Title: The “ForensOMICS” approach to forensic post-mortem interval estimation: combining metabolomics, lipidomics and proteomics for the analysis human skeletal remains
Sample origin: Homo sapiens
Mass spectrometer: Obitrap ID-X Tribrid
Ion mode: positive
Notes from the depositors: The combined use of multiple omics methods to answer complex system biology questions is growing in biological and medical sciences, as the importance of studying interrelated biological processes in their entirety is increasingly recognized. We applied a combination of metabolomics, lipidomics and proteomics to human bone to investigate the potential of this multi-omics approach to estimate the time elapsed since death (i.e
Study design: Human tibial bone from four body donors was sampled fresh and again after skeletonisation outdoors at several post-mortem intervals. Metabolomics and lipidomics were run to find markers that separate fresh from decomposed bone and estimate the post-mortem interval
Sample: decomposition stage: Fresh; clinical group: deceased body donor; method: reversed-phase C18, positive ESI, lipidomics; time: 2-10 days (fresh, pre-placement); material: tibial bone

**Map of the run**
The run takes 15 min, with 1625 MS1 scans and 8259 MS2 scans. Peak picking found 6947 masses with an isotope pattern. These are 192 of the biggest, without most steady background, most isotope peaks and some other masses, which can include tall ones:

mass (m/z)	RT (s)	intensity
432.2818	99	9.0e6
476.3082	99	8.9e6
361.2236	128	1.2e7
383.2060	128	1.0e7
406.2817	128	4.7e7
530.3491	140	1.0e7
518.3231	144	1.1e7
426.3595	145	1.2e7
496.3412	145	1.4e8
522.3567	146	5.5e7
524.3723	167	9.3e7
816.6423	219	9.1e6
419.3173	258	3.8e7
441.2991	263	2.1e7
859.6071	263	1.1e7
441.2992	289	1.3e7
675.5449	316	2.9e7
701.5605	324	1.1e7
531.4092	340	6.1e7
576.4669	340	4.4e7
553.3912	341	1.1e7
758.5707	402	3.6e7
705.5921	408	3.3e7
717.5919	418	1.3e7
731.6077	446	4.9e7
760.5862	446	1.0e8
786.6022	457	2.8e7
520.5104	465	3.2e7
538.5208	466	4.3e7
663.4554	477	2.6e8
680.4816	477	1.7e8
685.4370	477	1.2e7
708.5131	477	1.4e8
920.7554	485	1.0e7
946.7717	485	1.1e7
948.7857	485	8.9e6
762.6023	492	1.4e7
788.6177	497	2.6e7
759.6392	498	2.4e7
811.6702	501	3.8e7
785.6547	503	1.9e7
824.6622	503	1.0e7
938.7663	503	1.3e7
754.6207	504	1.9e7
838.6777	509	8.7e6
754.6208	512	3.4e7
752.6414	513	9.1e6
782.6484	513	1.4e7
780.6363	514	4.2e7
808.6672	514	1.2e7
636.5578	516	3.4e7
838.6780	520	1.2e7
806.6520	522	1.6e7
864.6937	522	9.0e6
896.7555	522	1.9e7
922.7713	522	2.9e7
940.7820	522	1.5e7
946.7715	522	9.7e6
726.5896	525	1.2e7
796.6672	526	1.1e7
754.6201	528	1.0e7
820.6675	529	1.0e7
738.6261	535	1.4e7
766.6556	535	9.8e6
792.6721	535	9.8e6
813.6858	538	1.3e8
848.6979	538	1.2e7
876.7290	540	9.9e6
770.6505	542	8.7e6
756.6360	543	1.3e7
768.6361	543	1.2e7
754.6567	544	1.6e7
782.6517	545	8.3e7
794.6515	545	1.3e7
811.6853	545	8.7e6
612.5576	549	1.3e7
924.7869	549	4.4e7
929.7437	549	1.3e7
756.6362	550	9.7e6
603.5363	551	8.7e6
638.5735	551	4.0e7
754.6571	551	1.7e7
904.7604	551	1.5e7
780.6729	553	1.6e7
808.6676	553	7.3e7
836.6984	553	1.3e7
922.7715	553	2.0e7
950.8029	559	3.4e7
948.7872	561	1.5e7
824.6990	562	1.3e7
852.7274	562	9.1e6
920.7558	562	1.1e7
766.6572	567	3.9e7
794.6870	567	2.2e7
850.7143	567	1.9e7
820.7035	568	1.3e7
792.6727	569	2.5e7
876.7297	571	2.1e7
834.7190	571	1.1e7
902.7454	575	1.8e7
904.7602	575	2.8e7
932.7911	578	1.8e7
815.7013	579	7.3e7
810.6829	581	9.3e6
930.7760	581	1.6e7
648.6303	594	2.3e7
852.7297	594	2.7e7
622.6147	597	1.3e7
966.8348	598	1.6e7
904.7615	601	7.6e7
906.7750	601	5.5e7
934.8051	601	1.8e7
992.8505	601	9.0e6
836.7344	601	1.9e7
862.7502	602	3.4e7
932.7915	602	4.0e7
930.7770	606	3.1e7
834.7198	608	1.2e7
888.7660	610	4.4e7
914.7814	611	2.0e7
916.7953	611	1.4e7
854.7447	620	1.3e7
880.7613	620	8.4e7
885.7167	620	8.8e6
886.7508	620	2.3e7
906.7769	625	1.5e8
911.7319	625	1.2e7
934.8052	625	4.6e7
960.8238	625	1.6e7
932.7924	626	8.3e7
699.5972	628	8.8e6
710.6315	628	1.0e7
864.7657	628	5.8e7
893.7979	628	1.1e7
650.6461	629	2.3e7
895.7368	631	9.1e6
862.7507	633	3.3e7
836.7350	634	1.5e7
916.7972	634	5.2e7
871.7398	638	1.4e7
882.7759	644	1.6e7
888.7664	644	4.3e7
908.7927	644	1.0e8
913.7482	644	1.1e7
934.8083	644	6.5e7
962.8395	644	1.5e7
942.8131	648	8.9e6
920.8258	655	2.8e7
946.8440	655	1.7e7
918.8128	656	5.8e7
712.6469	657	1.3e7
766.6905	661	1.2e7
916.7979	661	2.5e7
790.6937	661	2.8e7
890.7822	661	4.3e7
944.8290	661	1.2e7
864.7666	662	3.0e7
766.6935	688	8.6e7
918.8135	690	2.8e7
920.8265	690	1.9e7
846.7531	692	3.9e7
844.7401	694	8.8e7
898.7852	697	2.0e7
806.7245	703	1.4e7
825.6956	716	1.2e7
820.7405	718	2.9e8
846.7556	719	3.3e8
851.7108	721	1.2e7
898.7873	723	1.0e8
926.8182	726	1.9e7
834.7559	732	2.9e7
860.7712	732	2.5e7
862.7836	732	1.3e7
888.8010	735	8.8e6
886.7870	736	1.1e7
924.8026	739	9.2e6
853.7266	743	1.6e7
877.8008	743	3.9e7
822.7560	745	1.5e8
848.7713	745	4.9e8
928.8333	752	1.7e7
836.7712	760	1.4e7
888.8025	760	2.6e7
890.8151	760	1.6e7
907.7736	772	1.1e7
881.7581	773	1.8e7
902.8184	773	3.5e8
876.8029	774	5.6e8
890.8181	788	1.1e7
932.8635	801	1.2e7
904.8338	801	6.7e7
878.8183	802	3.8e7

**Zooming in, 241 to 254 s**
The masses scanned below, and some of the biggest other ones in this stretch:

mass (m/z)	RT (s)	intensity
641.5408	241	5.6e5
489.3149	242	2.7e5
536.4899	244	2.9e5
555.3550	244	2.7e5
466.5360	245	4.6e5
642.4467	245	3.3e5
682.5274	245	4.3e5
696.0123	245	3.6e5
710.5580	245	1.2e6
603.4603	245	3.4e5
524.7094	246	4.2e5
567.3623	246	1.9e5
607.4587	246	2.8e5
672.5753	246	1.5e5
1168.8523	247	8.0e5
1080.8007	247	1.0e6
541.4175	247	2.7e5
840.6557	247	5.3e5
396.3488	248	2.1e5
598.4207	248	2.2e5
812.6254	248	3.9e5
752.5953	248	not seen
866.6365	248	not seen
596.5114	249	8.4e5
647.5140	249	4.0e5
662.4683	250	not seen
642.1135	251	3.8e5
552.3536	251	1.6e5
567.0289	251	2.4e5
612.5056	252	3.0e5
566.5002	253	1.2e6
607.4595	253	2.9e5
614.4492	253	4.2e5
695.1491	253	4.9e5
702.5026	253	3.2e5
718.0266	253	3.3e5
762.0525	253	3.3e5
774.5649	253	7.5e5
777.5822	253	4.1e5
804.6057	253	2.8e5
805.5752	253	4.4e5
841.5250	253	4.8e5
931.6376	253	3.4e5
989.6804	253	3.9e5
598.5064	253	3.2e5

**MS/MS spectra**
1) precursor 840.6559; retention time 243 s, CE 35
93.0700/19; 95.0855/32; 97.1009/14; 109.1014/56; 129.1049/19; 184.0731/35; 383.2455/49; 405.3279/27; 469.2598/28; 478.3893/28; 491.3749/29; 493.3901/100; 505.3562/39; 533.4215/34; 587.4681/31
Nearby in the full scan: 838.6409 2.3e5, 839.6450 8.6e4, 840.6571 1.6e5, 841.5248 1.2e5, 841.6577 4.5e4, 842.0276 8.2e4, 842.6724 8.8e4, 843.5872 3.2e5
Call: By mass alone: 109.1014 C8H13+, 97.1009 C7H13+, 95.0855 C7H11+, 93.0700 C7H9+.

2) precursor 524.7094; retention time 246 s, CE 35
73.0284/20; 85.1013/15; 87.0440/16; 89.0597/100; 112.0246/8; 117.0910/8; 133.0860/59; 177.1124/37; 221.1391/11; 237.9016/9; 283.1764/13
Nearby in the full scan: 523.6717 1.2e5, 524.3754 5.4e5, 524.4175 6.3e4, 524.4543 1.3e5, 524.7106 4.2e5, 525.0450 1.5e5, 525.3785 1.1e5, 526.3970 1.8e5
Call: By mass alone: 117.0910 C6H13O2+, 89.0597 C4H9O2+, 87.0440 C4H7O2+, 85.1013 C6H13+, 73.0284 C3H5O2+. The spectrum may be mixed.

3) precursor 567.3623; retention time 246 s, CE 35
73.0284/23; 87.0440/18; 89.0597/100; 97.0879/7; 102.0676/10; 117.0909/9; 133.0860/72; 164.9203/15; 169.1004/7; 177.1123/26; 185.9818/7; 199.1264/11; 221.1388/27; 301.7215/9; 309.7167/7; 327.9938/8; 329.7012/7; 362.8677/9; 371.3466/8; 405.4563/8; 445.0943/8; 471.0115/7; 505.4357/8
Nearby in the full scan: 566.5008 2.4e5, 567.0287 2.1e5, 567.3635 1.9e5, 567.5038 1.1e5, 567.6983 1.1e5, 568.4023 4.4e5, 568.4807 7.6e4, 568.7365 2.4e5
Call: By mass alone: 117.0909 C6H13O2+, 89.0597 C4H9O2+, 87.0440 C4H7O2+, 73.0284 C3H5O2+. Candidate ion formulas, none certain: C28H52N2NaO8+ 0.25. The spectrum may be mixed.

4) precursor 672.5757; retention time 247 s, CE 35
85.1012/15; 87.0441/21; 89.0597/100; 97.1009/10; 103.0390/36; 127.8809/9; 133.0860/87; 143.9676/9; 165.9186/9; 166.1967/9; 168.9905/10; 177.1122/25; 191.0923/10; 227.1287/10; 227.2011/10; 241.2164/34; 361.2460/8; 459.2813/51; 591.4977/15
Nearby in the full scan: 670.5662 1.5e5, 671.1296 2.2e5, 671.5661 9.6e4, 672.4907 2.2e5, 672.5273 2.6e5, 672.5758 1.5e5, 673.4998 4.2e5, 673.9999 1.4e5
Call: By mass alone: 103.0390 C4H7O3+, 97.1009 C7H13+, 89.0597 C4H9O2+, 87.0441 C4H7O2+, 85.1012 C6H13+. The spectrum may be mixed.

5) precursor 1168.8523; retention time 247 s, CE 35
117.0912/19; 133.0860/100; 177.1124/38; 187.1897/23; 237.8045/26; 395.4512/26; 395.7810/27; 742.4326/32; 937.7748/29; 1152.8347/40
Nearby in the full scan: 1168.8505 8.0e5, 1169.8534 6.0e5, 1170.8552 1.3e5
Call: Ion formula probably C58H122NO21+.

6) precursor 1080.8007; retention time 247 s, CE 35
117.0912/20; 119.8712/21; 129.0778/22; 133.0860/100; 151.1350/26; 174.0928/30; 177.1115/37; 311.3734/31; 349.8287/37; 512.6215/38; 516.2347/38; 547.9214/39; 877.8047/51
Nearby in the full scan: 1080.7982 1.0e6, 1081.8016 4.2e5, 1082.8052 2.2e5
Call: Ion formula probably C54H114NO19+. The call may need more than this one scan.

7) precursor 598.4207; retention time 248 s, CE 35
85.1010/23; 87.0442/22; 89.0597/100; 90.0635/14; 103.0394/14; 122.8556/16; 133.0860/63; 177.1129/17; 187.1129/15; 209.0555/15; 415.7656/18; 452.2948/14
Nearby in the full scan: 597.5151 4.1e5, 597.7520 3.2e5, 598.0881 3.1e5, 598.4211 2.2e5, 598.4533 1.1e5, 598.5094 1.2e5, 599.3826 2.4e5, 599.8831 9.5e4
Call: By mass alone: 103.0394 C4H7O3+, 89.0597 C4H9O2+, 87.0442 C4H7O2+, 85.1010 C6H13+. The spectrum may be mixed.

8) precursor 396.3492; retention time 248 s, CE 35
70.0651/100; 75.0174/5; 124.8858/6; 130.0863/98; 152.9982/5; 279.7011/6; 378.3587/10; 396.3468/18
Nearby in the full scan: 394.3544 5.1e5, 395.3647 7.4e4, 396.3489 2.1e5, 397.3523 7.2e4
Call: Ion formula probably C24H46NO3+. This scan alone may not settle the call.
Candidates for C24H45NO3 [M+H]+, with the chance of each: CCCCCCCCCCCCCCOC(=O)C1CCCN1C(=O)CCCC, p=0.10 | none of these, p=0.90
Assigned peaks: 396.3468: precursor | 130.0863: C6H12NO2+ | 70.0651: C4H8N+

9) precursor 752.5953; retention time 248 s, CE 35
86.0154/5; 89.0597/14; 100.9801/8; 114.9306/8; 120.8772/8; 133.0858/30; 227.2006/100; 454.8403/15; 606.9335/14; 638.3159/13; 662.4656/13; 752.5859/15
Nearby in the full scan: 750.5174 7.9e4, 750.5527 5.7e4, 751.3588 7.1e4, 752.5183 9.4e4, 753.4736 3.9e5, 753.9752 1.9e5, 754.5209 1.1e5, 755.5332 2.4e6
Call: By mass alone: 89.0597 C4H9O2+.

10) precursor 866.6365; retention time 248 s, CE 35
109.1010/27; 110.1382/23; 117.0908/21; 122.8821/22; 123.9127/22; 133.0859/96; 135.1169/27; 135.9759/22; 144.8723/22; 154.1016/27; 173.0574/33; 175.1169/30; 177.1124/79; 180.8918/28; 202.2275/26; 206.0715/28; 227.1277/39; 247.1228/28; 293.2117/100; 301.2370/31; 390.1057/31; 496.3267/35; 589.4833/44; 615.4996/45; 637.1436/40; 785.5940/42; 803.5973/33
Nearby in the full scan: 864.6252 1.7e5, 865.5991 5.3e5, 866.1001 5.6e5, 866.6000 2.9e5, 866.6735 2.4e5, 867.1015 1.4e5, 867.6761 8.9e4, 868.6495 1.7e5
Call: By mass alone: 135.1169 C10H15+, 117.0908 C6H13O2+, 109.1010 C8H13+.

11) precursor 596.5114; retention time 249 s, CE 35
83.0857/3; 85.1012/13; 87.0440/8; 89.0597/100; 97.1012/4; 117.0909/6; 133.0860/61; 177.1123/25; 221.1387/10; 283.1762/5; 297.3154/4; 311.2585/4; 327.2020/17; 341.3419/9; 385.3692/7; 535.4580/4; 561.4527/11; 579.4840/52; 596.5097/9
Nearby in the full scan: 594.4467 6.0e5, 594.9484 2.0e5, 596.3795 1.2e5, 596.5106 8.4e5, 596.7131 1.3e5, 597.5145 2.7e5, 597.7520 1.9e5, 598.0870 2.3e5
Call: C32H70NO8+; most likely C32H66O8 as [M+NH4]+. No structure assigned. Likely class: Organooxygen compounds.
Candidates for C32H66O8 [M+NH4]+, with the chance of each: CCCCCCCCCCCCCCCCCCOCCOCCOCCOCCOCCOCCOCCO, p=0.51 | none of these, p=0.49
Assigned peaks: 596.5097: precursor | 579.4840: C32H67O8+ loss of NH3 | 327.2020: C14H31O8+ | 283.1762: C12H27O7+ | 117.0909: C6H13O2+ | 87.0440: C4H7O2+ | 85.1012: C6H13+

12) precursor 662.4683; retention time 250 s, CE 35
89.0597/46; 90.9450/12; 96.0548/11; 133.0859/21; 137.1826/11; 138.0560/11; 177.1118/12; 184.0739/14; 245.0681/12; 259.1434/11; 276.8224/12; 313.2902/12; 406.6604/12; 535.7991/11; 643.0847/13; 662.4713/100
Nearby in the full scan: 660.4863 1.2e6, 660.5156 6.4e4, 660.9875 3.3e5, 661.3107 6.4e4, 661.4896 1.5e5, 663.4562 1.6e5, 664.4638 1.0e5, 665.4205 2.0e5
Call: By mass alone: 89.0597 C4H9O2+.

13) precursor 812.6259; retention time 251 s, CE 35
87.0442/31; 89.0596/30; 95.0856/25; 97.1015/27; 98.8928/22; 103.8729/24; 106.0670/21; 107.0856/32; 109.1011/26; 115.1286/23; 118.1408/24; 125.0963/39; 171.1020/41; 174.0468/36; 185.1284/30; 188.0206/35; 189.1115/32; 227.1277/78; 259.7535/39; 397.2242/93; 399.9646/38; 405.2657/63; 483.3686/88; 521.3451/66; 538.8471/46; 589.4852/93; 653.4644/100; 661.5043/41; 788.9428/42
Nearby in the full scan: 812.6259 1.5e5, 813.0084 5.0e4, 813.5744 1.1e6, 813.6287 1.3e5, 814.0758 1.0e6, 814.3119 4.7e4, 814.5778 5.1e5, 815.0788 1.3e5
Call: Ion formula probably C46H86NO10+. This scan alone may not settle the call.
Assigned peaks: 653.4644: C37H65O9+ | 589.4852: C37H65O5+ | 483.3686: C28H51O6+ | 405.2657: C27H35NO2+• | 397.2242: C24H31NO4+• | 227.1277: C12H19O4+ | 189.1115: C9H17O4+ | 171.1020: C9H15O3+ | 125.0963: C8H13O+ | 109.1011: C8H13+ | 107.0856: C8H11+ | 97.1015: C7H13+ | 95.0856: C7H11+ | 87.0442: C4H7O2+

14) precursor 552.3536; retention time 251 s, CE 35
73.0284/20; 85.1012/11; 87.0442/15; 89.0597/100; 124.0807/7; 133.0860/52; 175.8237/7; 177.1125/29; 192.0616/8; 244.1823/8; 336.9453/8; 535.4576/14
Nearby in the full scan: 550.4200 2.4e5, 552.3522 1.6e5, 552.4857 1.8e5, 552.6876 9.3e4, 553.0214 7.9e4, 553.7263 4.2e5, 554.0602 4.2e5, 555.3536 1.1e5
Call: Candidate ion formulas, none certain: C30H50NO8+ 0.70. Under C30H50NO8+: peaks explained: 87.0442 C4H7O2+, 85.1012 C6H13+, 73.0284 C3H5O2+. The spectrum may be mixed.

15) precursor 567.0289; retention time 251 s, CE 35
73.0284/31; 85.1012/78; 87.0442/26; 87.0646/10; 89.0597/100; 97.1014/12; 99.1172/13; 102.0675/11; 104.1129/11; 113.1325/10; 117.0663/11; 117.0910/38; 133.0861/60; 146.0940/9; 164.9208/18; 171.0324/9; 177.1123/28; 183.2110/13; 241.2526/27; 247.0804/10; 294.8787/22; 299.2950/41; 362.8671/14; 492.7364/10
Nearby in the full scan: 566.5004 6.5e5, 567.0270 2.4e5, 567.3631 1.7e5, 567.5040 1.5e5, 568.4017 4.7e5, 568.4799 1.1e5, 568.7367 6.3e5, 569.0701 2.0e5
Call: By mass alone: 117.0910 C6H13O2+, 117.0663 C4H9N2O2+, 113.1325 C8H17+, 99.1172 C7H15+, 97.1014 C7H13+, 89.0597 C4H9O2+, 87.0442 C4H7O2+, 85.1012 C6H13+, 73.0284 C3H5O2+. The spectrum may be mixed.

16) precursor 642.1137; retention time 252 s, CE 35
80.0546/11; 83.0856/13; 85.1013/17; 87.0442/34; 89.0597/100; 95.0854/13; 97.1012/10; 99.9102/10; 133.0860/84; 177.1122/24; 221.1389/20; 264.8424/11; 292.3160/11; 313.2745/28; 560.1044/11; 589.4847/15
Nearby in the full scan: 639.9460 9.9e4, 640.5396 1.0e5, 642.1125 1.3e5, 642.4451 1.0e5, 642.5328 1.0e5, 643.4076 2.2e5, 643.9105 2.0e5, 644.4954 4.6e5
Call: By mass alone: 97.1012 C7H13+, 95.0854 C7H11+, 89.0597 C4H9O2+, 87.0442 C4H7O2+, 85.1013 C6H13+, 83.0856 C6H11+. The spectrum may be mixed.

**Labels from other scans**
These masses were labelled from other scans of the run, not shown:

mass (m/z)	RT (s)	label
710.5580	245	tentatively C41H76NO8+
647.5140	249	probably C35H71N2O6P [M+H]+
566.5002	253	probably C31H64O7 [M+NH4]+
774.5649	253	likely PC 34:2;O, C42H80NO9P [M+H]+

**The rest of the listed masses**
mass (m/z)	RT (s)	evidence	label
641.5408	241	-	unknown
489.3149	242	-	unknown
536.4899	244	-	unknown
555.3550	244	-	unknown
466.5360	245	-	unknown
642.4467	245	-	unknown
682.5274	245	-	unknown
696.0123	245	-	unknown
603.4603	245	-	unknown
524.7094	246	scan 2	unknown
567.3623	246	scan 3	unknown
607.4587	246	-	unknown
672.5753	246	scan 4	unknown
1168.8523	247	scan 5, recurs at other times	tentatively C58H122NO21+ (perhaps background, or a peak's tail)
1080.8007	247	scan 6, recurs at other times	tentatively C54H114NO19+ (perhaps background, or a peak's tail)
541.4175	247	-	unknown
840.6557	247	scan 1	unknown
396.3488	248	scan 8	tentatively C24H46NO3+
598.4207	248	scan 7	unknown
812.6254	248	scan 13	tentatively C46H86NO10+
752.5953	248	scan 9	unknown
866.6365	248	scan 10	unknown
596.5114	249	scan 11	probably C32H66O8 [M+NH4]+
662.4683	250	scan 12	unknown
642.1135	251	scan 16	unknown
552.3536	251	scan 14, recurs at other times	unknown (perhaps background, or a peak's tail)
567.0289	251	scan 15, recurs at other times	unknown (perhaps background, or a peak's tail)
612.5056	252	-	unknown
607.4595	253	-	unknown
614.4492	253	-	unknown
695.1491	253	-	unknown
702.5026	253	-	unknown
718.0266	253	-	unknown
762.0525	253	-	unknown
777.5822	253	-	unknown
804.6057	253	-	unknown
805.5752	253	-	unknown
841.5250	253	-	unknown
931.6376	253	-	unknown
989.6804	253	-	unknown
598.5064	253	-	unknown